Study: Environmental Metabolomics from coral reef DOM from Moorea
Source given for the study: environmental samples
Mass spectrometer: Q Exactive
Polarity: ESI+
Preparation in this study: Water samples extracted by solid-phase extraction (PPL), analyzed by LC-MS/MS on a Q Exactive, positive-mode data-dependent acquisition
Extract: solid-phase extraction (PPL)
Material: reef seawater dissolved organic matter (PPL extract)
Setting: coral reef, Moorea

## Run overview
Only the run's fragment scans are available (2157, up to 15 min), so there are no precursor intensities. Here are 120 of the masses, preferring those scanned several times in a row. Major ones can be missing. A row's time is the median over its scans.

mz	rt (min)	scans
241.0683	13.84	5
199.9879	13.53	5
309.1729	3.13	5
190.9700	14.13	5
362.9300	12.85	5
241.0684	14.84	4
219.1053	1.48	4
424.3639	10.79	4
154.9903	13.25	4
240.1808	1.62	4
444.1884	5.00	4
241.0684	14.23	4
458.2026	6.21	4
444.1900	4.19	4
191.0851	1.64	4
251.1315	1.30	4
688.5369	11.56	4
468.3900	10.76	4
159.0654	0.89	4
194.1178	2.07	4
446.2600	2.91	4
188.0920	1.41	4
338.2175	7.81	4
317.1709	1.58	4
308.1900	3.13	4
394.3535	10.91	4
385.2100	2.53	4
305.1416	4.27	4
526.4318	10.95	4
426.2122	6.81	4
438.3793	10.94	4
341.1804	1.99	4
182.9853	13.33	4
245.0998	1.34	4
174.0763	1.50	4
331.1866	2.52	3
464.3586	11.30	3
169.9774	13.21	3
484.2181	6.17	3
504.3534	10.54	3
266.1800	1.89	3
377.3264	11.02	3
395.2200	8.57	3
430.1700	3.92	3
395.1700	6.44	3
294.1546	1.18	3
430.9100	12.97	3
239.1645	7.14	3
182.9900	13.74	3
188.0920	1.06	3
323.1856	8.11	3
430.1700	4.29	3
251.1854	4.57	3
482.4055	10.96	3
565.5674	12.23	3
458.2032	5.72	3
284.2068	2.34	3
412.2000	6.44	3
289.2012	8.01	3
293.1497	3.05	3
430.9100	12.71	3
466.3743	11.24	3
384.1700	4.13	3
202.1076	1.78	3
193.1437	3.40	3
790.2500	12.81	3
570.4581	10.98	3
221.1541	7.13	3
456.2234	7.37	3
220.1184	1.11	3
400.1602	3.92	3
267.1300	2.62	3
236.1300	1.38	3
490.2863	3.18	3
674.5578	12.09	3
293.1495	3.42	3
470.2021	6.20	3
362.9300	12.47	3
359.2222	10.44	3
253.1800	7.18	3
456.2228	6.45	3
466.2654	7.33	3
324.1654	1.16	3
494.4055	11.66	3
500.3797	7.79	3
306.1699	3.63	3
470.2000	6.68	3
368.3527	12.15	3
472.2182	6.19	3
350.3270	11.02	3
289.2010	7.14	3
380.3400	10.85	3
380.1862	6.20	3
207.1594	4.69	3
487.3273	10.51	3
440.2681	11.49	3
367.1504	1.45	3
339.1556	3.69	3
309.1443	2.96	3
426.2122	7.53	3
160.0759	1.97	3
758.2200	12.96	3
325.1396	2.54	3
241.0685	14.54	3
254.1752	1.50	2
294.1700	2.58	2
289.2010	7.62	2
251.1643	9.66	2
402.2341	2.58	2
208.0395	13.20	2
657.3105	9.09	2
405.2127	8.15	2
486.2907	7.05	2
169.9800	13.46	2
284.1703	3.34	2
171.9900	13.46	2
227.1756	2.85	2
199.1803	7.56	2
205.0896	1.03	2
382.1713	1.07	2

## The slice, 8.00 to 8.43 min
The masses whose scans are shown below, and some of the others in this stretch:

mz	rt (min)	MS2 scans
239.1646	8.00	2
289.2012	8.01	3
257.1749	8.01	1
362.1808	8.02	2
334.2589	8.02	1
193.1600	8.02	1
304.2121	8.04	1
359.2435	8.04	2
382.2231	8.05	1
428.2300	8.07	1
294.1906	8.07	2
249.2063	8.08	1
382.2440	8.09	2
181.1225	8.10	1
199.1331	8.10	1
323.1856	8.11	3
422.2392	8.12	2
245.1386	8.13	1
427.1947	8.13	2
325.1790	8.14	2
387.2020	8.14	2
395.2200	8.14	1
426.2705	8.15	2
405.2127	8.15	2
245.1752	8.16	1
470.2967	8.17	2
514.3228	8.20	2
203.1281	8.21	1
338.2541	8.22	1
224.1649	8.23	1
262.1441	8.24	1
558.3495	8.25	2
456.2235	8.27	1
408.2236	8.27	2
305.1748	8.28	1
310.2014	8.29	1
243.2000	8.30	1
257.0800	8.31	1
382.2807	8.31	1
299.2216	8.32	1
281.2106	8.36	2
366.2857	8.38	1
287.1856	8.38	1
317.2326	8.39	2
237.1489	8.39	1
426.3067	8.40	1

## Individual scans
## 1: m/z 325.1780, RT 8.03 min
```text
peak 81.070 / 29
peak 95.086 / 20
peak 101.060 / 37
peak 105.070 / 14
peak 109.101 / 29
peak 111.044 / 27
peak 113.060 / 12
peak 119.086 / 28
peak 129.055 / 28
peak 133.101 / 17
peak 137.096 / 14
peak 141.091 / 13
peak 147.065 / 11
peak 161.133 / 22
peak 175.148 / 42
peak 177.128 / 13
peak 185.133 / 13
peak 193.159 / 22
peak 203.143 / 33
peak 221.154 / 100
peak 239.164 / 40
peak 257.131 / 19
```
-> Small ions: 161.133 C12H17+, 147.065 C6H11O4+, 141.091 C8H13O2+, 137.096 C9H13O+, 133.101 C10H13+, 129.055 C6H9O3+, 119.086 C9H11+, 113.060 C6H9O2+, 111.044 C6H7O2+, 109.101 C8H13+, 105.070 C8H9+, 101.060 C5H9O2+, 95.086 C7H11+, 81.070 C6H9+. Formula candidates: C14H30O6P+, score 0.44; C19H26NaO3+, score 0.14. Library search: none.

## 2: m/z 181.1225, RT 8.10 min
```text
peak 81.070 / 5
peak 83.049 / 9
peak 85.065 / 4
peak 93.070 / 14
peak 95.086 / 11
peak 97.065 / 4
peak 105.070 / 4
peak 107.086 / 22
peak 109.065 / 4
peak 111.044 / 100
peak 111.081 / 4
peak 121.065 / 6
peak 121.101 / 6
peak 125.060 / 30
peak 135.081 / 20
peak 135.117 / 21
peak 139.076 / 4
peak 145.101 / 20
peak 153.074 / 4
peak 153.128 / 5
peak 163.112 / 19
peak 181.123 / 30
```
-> Ion formula C11H17O2+; adduct and structure open.
Peak formulas, by exact mass: 81.070 C6H9+; 83.049 C5H7O+ (loss of C6H10O); 93.070 C7H9+ (loss of C4H8O2); 95.086 C7H11+ (loss of C4H6O2); 107.086 C8H11+ (loss of C3H6O2); 109.065 C7H9O+ (loss of C4H8O); 111.044 C6H7O2+ (loss of C5H10); 111.081 C7H11O+ (loss of C4H6O); 121.065 C8H9O+ (loss of C3H8O); 121.101 C9H13+ (loss of C2H4O2); 125.060 C7H9O2+ (loss of C4H8); 135.081 C9H11O+ (loss of C2H6O); 135.117 C10H15+ (loss of CH2O2); 145.101 C11H13+ (loss of 2 H2O); 153.128 C10H17O+ (loss of CO); 163.112 C11H15O+ (loss of H2O); 181.123 C11H17O2+ (precursor)

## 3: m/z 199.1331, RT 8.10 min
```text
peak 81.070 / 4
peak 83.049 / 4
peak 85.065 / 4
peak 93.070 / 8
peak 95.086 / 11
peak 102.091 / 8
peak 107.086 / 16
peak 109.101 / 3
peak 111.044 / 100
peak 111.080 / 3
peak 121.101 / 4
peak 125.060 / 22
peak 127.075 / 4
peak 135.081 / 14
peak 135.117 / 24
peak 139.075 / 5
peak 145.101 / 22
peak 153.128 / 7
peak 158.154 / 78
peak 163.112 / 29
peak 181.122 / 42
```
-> Likely formula C11H18O3 ([M+H]+, ion C11H19O3+).
Peak formulas, by exact mass: 83.049 C5H7O+; 85.065 C5H9O+; 93.070 C7H9+; 95.086 C7H11+; 107.086 C8H11+ (loss of C3H8O3); 111.044 C6H7O2+ (loss of C5H12O); 121.101 C9H13+ (loss of C2H6O3); 125.060 C7H9O2+ (loss of C4H10O); 135.081 C9H11O+; 135.117 C10H15+ (loss of CH2O2 + H2O); 139.075 C8H11O2+ (loss of C3H8O); 145.101 C11H13+ (loss of 3 H2O); 153.128 C10H17O+ (loss of CH2O2); 163.112 C11H15O+ (loss of 2 H2O); 181.122 C11H17O2+ (loss of H2O)

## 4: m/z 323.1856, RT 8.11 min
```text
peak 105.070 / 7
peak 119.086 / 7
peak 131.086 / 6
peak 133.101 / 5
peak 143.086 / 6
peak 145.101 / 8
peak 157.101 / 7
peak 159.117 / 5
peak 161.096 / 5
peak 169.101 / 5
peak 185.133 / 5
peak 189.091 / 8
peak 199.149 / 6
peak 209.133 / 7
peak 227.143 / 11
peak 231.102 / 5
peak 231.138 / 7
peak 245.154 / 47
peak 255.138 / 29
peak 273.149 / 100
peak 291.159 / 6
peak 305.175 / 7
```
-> Likely formula C18H26O5 ([M+H]+, ion C18H27O5+).
Peak formulas, by exact mass: 105.070 C8H9+; 119.086 C9H11+; 131.086 C10H11+; 133.101 C10H13+; 143.086 C11H11+; 145.101 C11H13+; 157.101 C12H13+; 159.117 C12H15+; 161.096 C11H13O+; 169.101 C13H13+; 185.133 C14H17+; 189.091 C12H13O2+; 199.149 C15H19+; 209.133 C16H17+; 227.143 C16H19O+; 231.138 C15H19O2+ (loss of C3H8O3); 245.154 C16H21O2+ (loss of C2H6O3); 255.138 C17H19O2+; 273.149 C17H21O3+; 291.159 C17H23O4+ (loss of CH4O); 305.175 C18H25O4+ (loss of H2O)

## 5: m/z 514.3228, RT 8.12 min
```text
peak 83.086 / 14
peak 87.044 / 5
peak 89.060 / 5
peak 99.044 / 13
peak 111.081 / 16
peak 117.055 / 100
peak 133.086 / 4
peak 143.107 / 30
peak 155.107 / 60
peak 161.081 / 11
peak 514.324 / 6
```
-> Likely formula C23H44O11 ([M+NH4]+, ion C23H48NO11+).
Peak formulas, by exact mass: 83.086 C6H11+; 87.044 C4H7O2+; 89.060 C4H9O2+; 99.044 C5H7O2+; 111.081 C7H11O+; 117.055 C5H9O3+; 143.107 C8H15O2+; 155.107 C9H15O2+; 161.081 C7H13O4+; 514.324 C23H48NO11+ (precursor)

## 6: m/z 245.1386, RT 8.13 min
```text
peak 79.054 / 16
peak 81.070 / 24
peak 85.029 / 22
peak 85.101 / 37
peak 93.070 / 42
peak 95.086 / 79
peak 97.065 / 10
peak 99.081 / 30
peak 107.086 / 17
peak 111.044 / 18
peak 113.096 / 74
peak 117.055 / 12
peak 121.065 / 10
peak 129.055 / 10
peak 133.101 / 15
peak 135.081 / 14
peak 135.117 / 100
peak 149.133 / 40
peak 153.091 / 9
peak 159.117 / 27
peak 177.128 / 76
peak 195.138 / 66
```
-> Ion formula probably C12H21O5+.
Peak formulas, by exact mass: 79.054 C6H7+; 81.070 C6H9+; 85.029 C4H5O2+; 85.101 C6H13+; 93.070 C7H9+; 95.086 C7H11+; 97.065 C6H9O+; 99.081 C6H11O+; 107.086 C8H11+; 111.044 C6H7O2+; 113.096 C7H13O+; 117.055 C5H9O3+; 121.065 C8H9O+; 129.055 C6H9O3+; 133.101 C10H13+; 135.081 C9H11O+; 135.117 C10H15+; 149.133 C11H17+ (loss of CH4O5); 153.091 C9H13O2+ (loss of C3H8O3)

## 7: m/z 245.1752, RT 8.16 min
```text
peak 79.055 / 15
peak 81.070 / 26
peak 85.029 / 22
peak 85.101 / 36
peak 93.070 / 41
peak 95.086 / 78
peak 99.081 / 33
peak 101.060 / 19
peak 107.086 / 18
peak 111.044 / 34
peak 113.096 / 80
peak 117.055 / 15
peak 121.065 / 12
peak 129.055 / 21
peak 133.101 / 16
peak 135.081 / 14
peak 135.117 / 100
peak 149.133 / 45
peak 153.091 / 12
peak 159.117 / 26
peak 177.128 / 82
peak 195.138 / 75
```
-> Likely formula C13H24O4 ([M+H]+, ion C13H25O4+).
Peak formulas, by exact mass: 79.055 C6H7+; 81.070 C6H9+; 85.029 C4H5O2+; 85.101 C6H13+; 93.070 C7H9+; 95.086 C7H11+; 99.081 C6H11O+; 101.060 C5H9O2+; 107.086 C8H11+; 111.044 C6H7O2+; 113.096 C7H13O+; 117.055 C5H9O3+; 121.065 C8H9O+; 129.055 C6H9O3+; 133.101 C10H13+; 135.117 C10H15+; 149.133 C11H17+; 159.117 C12H15+; 177.128 C12H17O+; 195.138 C12H19O2+

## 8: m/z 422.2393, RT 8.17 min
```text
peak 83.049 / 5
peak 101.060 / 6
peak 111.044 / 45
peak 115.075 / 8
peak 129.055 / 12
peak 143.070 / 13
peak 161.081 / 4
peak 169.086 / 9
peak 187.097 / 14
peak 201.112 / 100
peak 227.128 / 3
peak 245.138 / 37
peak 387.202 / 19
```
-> Likely formula C19H32O9 ([M+NH4]+, ion C19H36NO9+).
Peak formulas, by exact mass: 83.049 C5H7O+; 101.060 C5H9O2+; 111.044 C6H7O2+; 115.075 C6H11O2+; 129.055 C6H9O3+; 143.070 C7H11O3+; 161.081 C7H13O4+; 169.086 C9H13O3+; 187.097 C9H15O4+; 201.112 C10H17O4+; 245.138 C12H21O5+; 387.202 C19H31O8+ (loss of H2O + NH3)

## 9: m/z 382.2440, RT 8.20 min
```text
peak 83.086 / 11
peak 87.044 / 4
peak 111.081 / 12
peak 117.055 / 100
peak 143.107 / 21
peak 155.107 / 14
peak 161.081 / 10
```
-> Likely formula C17H32O8 ([M+NH4]+, ion C17H36NO8+).
Peak formulas, by exact mass: 83.086 C6H11+; 87.044 C4H7O2+; 111.081 C7H11O+; 117.055 C5H9O3+; 143.107 C8H15O2+; 155.107 C9H15O2+; 161.081 C7H13O4+

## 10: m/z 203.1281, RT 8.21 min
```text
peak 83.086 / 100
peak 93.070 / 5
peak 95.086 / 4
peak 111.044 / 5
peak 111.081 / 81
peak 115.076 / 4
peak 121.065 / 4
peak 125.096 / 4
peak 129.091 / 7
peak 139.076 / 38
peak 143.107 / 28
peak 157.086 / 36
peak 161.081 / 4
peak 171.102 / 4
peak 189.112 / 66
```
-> Likely formula C10H18O4 ([M+H]+, ion C10H19O4+). Likely class: Fatty Acyls.
Peak formulas, by exact mass: 83.086 C6H11+; 93.070 C7H9+; 111.044 C6H7O2+; 111.081 C7H11O+ (loss of C3H8O3); 121.065 C8H9O+; 125.096 C8H13O+ (loss of C2H6O3); 129.091 C7H13O2+ (loss of C3H6O2); 139.076 C8H11O2+; 143.107 C8H15O2+ (loss of C2H4O2); 157.086 C8H13O3+ (loss of C2H6O); 171.102 C9H15O3+ (loss of CH4O); 189.112 C9H17O4+ (loss of CH2)
Possible structures for C10H18O4 [M+H]+ (probability): 0.18 8-ethoxy-8-oxooctanoic acid, CCOC(=O)CCCCCCC(=O)O; 0.13 Dimethyl suberate, COC(=O)CCCCCCC(=O)OC; 0.09 Sebacic acid, O=C(O)CCCCCCCCC(=O)O; 0.08 COC(=O)CCCCCCCC(=O)O; 0.52 not listed

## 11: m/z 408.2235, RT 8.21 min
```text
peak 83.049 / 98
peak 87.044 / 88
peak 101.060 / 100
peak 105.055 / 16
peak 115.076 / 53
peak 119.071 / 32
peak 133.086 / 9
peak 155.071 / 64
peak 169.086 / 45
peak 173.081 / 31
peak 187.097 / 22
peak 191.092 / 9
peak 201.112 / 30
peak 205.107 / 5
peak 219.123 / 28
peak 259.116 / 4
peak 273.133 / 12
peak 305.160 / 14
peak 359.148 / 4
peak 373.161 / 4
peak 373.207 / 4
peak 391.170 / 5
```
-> Likely formula C18H30O9 ([M+NH4]+, ion C18H34NO9+). Likely class: Carboxylic acids and derivatives.
Peak formulas, by exact mass: 83.049 C5H7O+; 87.044 C4H7O2+; 101.060 C5H9O2+; 105.055 C4H9O3+; 115.076 C6H11O2+; 119.071 C5H11O3+; 133.086 C6H13O3+; 155.071 C8H11O3+; 169.086 C9H13O3+; 173.081 C8H13O4+; 187.097 C9H15O4+; 191.092 C8H15O5+; 201.112 C10H17O4+; 205.107 C9H17O5+; 219.123 C10H19O5+; 273.133 C13H21O6+; 305.160 C14H25O7+

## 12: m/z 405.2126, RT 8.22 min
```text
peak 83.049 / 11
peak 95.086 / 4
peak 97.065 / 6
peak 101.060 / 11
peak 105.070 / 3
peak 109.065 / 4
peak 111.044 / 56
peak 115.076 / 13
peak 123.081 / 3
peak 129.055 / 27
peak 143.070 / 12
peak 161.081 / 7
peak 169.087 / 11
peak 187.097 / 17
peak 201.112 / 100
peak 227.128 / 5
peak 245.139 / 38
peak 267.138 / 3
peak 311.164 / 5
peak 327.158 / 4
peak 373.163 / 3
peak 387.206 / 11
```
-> Comes out with scan 8, and the two masses fit one molecule, C19H32O9, as [M+NH4]+ there and [M+H]+ here. The ion is then C19H33O9+.
Peak formulas, by exact mass: 83.049 C5H7O+; 95.086 C7H11+; 97.065 C6H9O+; 101.060 C5H9O2+; 111.044 C6H7O2+; 115.076 C6H11O2+; 129.055 C6H9O3+; 143.070 C7H11O3+; 161.081 C7H13O4+; 169.087 C9H13O3+; 187.097 C9H15O4+; 201.112 C10H17O4+; 227.128 C12H19O4+; 245.139 C12H21O5+

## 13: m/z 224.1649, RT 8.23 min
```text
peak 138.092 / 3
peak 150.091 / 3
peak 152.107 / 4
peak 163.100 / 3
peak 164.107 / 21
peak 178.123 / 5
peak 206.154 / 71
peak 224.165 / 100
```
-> Likely formula C13H21NO2 ([M+H]+, ion C13H22NO2+).
Peak formulas, by exact mass: 152.107 C9H14NO+ (loss of C4H8O); 164.107 C10H14NO+ (loss of C3H8O); 178.123 C11H16NO+ (loss of C2H6O); 206.154 C13H20NO+ (loss of H2O); 224.165 C13H22NO2+ (precursor)

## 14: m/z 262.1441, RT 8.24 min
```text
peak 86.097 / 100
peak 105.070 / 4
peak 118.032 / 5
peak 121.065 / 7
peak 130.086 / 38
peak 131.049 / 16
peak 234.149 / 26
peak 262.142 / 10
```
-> Ion formula C15H20NO3+; adduct and structure open. Likely class: Carboxylic acids and derivatives.
Peak formulas, by exact mass: 86.097 C5H12N+; 105.070 C8H9+; 121.065 C8H9O+; 130.086 C6H12NO2+; 131.049 C9H7O+; 234.149 C14H20NO2+ (loss of CO); 262.142 C15H20NO3+ (precursor)

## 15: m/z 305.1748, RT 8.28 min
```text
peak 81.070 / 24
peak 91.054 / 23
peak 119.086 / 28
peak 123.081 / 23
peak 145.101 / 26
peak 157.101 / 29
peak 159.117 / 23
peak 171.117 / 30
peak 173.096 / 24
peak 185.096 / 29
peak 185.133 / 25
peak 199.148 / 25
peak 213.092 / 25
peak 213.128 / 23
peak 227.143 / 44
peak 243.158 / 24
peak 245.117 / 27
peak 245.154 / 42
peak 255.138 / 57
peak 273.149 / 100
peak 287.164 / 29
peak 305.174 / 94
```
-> Ion formula C18H25O4+; adduct and structure open.
Peak formulas, by exact mass: 81.070 C6H9+; 91.054 C7H7+; 119.086 C9H11+; 123.081 C8H11O+; 145.101 C11H13+; 157.101 C12H13+; 159.117 C12H15+; 171.117 C13H15+; 173.096 C12H13O+; 185.096 C13H13O+; 185.133 C14H17+; 199.148 C15H19+; 213.128 C15H17O+ (loss of C3H8O3); 227.143 C16H19O+ (loss of C2H6O3); 245.117 C15H17O3+ (loss of C3H8O); 245.154 C16H21O2+ (loss of C2H4O2); 255.138 C17H19O2+; 273.149 C17H21O3+ (loss of CH4O); 287.164 C18H23O3+ (loss of H2O); 305.174 C18H25O4+ (precursor)

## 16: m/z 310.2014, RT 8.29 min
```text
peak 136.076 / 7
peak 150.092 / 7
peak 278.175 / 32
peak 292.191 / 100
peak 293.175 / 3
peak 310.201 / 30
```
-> Ion formula C17H28NO4+; adduct and structure open.
Peak formulas, by exact mass: 136.076 C8H10NO+; 150.092 C9H12NO+; 278.175 C16H24NO3+ (loss of CH4O); 292.191 C17H26NO3+ (loss of H2O); 310.201 C17H28NO4+ (precursor)

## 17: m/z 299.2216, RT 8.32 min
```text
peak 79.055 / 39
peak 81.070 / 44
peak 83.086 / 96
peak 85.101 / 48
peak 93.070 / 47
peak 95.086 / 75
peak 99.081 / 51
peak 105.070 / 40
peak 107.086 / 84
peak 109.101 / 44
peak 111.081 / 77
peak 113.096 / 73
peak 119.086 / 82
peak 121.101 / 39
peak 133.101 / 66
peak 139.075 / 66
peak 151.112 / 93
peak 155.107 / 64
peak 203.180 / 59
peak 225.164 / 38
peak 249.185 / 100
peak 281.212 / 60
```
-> Likely formula C17H30O4 ([M+H]+, ion C17H31O4+).
Peak formulas, by exact mass: 79.055 C6H7+; 81.070 C6H9+; 83.086 C6H11+; 85.101 C6H13+; 93.070 C7H9+; 95.086 C7H11+; 99.081 C6H11O+; 105.070 C8H9+; 107.086 C8H11+; 109.101 C8H13+; 111.081 C7H11O+; 113.096 C7H13O+; 119.086 C9H11+; 121.101 C9H13+; 133.101 C10H13+; 139.075 C8H11O2+; 151.112 C10H15O+; 155.107 C9H15O2+; 203.180 C15H23+; 249.185 C16H25O2+; 281.212 C17H29O3+ (loss of H2O)

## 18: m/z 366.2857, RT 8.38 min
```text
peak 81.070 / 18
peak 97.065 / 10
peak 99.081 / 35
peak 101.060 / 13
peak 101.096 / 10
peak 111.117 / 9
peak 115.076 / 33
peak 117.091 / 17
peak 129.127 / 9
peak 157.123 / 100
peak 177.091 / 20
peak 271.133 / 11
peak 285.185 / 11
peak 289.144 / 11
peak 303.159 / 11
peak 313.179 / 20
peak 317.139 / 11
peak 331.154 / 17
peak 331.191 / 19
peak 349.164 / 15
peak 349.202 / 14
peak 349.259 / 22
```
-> Likely formula C18H36O6 ([M+NH4]+, ion C18H40NO6+).
Peak formulas, by exact mass: 81.070 C6H9+; 97.065 C6H9O+; 99.081 C6H11O+; 101.060 C5H9O2+; 101.096 C6H13O+; 111.117 C8H15+; 115.076 C6H11O2+; 117.091 C6H13O2+; 129.127 C8H17O+; 157.123 C9H17O2+; 177.091 C11H13O2+; 349.259 C18H37O6+ (loss of NH3)

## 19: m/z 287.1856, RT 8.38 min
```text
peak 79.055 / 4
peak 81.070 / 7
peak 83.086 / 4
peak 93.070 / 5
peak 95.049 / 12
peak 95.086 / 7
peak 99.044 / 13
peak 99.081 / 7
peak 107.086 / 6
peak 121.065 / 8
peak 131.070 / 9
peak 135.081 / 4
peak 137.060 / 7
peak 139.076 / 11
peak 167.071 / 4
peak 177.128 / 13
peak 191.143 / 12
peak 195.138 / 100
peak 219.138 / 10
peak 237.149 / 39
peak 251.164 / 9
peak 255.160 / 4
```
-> Ion formula probably C15H27O5+.
Peak formulas, by exact mass: 79.055 C6H7+; 81.070 C6H9+; 83.086 C6H11+; 93.070 C7H9+; 95.049 C6H7O+; 95.086 C7H11+; 99.044 C5H7O2+; 99.081 C6H11O+; 107.086 C8H11+; 121.065 C8H9O+; 131.070 C6H11O3+; 135.081 C9H11O+; 137.060 C8H9O2+; 139.076 C8H11O2+; 177.128 C12H17O+; 191.143 C13H19O+; 195.138 C12H19O2+ (loss of C3H8O3); 219.138 C14H19O2+; 237.149 C14H21O3+; 251.164 C15H23O3+ (loss of 2 H2O)

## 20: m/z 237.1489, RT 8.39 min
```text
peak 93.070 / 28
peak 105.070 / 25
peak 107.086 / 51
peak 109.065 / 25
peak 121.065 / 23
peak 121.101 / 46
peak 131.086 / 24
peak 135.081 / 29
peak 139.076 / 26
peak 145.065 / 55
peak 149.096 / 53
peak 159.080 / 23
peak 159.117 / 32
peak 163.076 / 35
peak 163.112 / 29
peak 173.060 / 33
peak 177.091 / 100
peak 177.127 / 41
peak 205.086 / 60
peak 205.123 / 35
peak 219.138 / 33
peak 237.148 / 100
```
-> Ion formula C14H21O3+; adduct and structure open.
Peak formulas, by exact mass: 93.070 C7H9+; 105.070 C8H9+; 107.086 C8H11+; 109.065 C7H9O+; 121.065 C8H9O+; 121.101 C9H13+; 131.086 C10H11+; 135.081 C9H11O+; 139.076 C8H11O2+ (loss of C6H10O); 149.096 C10H13O+ (loss of C4H8O2); 159.080 C11H11O+; 159.117 C12H15+ (loss of C2H6O3); 163.076 C10H11O2+ (loss of C4H10O); 163.112 C11H15O+ (loss of C3H6O2); 177.091 C11H13O2+ (loss of C3H8O); 177.127 C12H17O+ (loss of C2H4O2); 205.123 C13H17O2+ (loss of CH4O); 219.138 C14H19O2+ (loss of H2O); 237.148 C14H21O3+ (precursor)

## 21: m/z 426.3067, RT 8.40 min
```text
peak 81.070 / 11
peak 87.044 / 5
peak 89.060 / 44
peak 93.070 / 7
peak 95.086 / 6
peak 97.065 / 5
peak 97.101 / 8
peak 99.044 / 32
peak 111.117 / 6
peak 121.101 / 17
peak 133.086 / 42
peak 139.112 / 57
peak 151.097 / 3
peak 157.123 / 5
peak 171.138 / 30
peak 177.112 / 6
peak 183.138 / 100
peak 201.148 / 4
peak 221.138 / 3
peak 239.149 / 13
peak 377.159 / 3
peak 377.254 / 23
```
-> Likely formula C20H40O8 ([M+NH4]+, ion C20H44NO8+).
Peak formulas, by exact mass: 81.070 C6H9+; 87.044 C4H7O2+; 89.060 C4H9O2+; 93.070 C7H9+; 95.086 C7H11+; 97.065 C6H9O+; 97.101 C7H13+; 99.044 C5H7O2+; 111.117 C8H15+; 121.101 C9H13+; 133.086 C6H13O3+; 139.112 C9H15O+; 157.123 C9H17O2+; 171.138 C10H19O2+; 177.112 C8H17O4+; 183.138 C11H19O2+; 239.149 C10H23O6+; 377.254 C19H37O7+
Possible structures for C20H40O8 [M+NH4]+ (probability): 0.13 COC(=O)CCCCCCCCOCCOCCOCCOCCOCCO (in silico); 0.87 not listed

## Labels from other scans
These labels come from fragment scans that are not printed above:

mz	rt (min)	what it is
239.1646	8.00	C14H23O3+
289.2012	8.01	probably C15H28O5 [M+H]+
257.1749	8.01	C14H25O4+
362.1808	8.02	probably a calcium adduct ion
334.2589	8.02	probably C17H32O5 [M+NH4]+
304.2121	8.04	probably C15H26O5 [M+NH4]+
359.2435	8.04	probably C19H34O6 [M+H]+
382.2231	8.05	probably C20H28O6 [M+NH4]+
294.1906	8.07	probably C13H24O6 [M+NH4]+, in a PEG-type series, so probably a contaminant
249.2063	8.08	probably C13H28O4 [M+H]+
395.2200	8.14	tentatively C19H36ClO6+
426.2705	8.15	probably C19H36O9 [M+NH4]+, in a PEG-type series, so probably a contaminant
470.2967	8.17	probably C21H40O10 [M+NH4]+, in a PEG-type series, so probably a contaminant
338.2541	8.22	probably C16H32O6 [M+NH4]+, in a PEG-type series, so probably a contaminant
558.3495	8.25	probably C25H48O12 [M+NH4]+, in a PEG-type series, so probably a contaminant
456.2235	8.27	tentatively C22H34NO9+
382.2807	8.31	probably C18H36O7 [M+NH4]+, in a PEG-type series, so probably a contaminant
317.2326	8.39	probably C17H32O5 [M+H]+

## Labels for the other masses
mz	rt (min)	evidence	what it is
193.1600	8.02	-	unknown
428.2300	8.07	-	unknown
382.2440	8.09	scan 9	probably C17H32O8 [M+NH4]+, in a PEG-type series, so probably a contaminant
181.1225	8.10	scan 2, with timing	probably [M+H-H2O]+ of the molecule that gives 199.1331 (C11H18O3)
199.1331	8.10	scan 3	probably C11H18O3 [M+H]+
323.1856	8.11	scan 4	probably C18H26O5 [M+H]+
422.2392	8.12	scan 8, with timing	probably [M+NH4]+ of the molecule that gives 405.2127 (C19H32O9)
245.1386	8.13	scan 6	tentatively C12H21O5+
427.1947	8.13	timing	probably [M+Na]+ of the molecule that gives 405.2127 (C19H32O9)
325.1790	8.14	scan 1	unknown
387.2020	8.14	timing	probably [M+H-H2O]+ of the molecule that gives 405.2127 (C19H32O9)
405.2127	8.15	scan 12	probably C19H32O9 [M+H]+
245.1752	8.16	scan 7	probably C13H24O4 [M+H]+
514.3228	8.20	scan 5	probably C23H44O11 [M+NH4]+, in a PEG-type series, so probably a contaminant
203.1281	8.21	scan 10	probably C10H18O4 [M+H]+
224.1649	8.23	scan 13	probably C13H21NO2 [M+H]+
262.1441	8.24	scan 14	C15H20NO3+
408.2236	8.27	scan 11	probably C18H30O9 [M+NH4]+
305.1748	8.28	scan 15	C18H25O4+
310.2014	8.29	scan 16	C17H28NO4+
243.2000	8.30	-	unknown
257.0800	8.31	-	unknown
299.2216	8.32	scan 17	probably C17H30O4 [M+H]+
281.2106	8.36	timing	probably [M+H-2H2O]+ of the molecule that gives 317.2326 (C17H32O5)
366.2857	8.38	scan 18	probably C18H36O6 [M+NH4]+
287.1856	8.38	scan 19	tentatively C15H27O5+
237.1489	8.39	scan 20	C14H21O3+
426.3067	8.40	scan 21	probably C20H40O8 [M+NH4]+, in a PEG-type series, so probably a contaminant

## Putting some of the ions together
- At 8.10 min, 2 masses probably come from one molecule, C11H18O3: 199.1331 [M+H]+ and 181.1225 [M+H-H2O]+.
- At 8.15 min, 4 masses probably come from one molecule, C19H32O9: 405.2127 [M+H]+, 427.1947 [M+Na]+, 422.2392 [M+NH4]+ and 387.2020 [M+H-H2O]+.
- At 8.39 min, 2 masses probably come from one molecule, C17H32O5: 317.2326 [M+H]+ and 281.2106 [M+H-2H2O]+.